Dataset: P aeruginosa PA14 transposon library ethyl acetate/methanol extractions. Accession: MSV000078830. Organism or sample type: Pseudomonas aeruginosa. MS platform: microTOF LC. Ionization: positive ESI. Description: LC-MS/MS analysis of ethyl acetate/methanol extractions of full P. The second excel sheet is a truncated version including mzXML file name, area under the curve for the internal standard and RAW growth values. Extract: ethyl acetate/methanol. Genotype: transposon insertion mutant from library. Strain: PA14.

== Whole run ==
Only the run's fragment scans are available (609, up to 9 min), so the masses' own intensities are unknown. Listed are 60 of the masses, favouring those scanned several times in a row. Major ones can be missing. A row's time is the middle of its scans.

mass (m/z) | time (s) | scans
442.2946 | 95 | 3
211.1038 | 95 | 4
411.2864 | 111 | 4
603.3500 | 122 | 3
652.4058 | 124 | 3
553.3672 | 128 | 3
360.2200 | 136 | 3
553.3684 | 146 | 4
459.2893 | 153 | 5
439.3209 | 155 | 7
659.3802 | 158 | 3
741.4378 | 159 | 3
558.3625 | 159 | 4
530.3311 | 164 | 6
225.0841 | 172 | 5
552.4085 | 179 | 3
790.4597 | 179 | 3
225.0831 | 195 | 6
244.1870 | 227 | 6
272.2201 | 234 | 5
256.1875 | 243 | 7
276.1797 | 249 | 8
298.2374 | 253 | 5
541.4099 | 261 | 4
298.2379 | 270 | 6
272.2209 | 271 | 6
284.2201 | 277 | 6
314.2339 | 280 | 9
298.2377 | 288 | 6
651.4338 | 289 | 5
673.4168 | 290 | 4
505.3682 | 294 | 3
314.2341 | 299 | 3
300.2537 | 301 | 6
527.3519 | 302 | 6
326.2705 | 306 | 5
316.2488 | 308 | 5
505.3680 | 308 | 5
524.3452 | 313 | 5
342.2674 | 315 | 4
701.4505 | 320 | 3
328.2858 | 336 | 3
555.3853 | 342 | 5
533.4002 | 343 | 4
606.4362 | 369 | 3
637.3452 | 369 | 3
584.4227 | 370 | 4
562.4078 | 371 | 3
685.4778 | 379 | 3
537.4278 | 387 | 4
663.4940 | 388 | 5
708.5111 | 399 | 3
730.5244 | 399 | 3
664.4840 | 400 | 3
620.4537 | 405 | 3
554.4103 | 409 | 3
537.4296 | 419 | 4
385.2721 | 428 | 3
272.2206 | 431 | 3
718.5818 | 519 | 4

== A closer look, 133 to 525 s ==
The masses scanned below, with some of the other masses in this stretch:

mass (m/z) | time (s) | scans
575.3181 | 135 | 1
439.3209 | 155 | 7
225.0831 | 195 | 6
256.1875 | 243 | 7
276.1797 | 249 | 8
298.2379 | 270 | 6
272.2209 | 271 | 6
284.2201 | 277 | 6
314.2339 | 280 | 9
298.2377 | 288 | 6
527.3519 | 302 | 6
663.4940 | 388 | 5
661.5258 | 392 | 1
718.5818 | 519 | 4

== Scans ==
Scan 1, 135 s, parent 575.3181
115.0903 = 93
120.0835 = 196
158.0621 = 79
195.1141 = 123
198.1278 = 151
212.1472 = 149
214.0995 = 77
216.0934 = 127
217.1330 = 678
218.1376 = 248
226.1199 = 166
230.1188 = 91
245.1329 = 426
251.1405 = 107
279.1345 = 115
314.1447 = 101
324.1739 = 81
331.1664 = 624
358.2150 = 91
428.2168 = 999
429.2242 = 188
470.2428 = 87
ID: C26H44N6NaO7+; most likely C26H44N6O7 as [M+Na]+. No structure assigned. This ion alone may not settle the call.
Fragment ions:
- 198.1278: C14H16N+
- 212.1472: C7H19N5NaO+
- 230.1188: C14H16NO2+
- 324.1739: C12H26N3O7+

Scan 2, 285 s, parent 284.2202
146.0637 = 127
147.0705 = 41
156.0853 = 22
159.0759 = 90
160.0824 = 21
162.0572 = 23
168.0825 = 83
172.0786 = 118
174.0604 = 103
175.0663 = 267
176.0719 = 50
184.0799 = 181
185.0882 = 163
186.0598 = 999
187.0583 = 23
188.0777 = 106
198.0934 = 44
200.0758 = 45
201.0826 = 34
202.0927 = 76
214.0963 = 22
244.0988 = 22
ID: Likely calcium adduct ion: CaC14H32N2O+.

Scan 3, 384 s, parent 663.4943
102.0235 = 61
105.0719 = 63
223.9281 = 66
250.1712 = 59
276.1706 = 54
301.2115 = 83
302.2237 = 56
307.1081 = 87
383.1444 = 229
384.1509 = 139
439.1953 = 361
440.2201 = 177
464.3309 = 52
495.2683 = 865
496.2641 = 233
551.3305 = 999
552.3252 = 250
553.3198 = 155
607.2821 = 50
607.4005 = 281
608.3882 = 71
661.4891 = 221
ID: Tentative composition C36H68N2NaO7+. This spectrum alone may not be enough to confirm it. Some main peaks are unassigned, so the spectrum may be mixed.

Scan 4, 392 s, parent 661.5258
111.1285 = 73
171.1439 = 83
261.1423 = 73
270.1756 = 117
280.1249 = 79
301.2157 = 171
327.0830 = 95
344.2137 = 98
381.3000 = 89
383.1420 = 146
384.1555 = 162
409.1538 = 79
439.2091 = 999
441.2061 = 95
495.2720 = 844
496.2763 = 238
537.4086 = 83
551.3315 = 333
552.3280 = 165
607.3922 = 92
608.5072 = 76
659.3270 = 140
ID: Tentative composition C36H74N2O6P+. This spectrum alone may not be enough to confirm it. Some main peaks are unassigned, so the spectrum may be mixed.

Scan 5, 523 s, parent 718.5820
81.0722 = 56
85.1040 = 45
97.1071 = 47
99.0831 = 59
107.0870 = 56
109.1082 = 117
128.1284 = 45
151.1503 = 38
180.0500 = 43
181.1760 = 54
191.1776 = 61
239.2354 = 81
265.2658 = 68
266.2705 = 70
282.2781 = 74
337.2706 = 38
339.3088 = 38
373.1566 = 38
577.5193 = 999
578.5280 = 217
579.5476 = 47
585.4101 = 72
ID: Tentative composition C40H81NO7P+. A better scan would help confirm this.
Fragment ions:
- 107.0870: C8H11+
- 191.1776: C14H23+
- 239.2354: C16H31O+
- 282.2781: C18H36NO+
- 577.5193: C37H69O4+
- 578.5280: C33H73NO4P+ (loss of C7H8O3)

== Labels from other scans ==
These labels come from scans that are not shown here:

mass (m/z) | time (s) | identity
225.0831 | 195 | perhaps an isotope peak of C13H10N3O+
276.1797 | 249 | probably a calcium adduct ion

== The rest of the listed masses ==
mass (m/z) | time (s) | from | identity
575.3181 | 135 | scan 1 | probably C26H44N6O7 [M+Na]+
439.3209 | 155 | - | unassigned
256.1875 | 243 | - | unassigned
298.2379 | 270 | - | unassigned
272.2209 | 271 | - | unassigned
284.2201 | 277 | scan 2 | probably a calcium adduct ion
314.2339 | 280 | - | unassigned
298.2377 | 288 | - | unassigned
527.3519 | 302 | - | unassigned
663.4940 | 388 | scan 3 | tentatively C36H68N2NaO7+ (the spectrum may be mixed)
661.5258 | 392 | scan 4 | tentatively C36H74N2O6P+ (the spectrum may be mixed)
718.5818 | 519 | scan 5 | tentatively C40H81NO7P+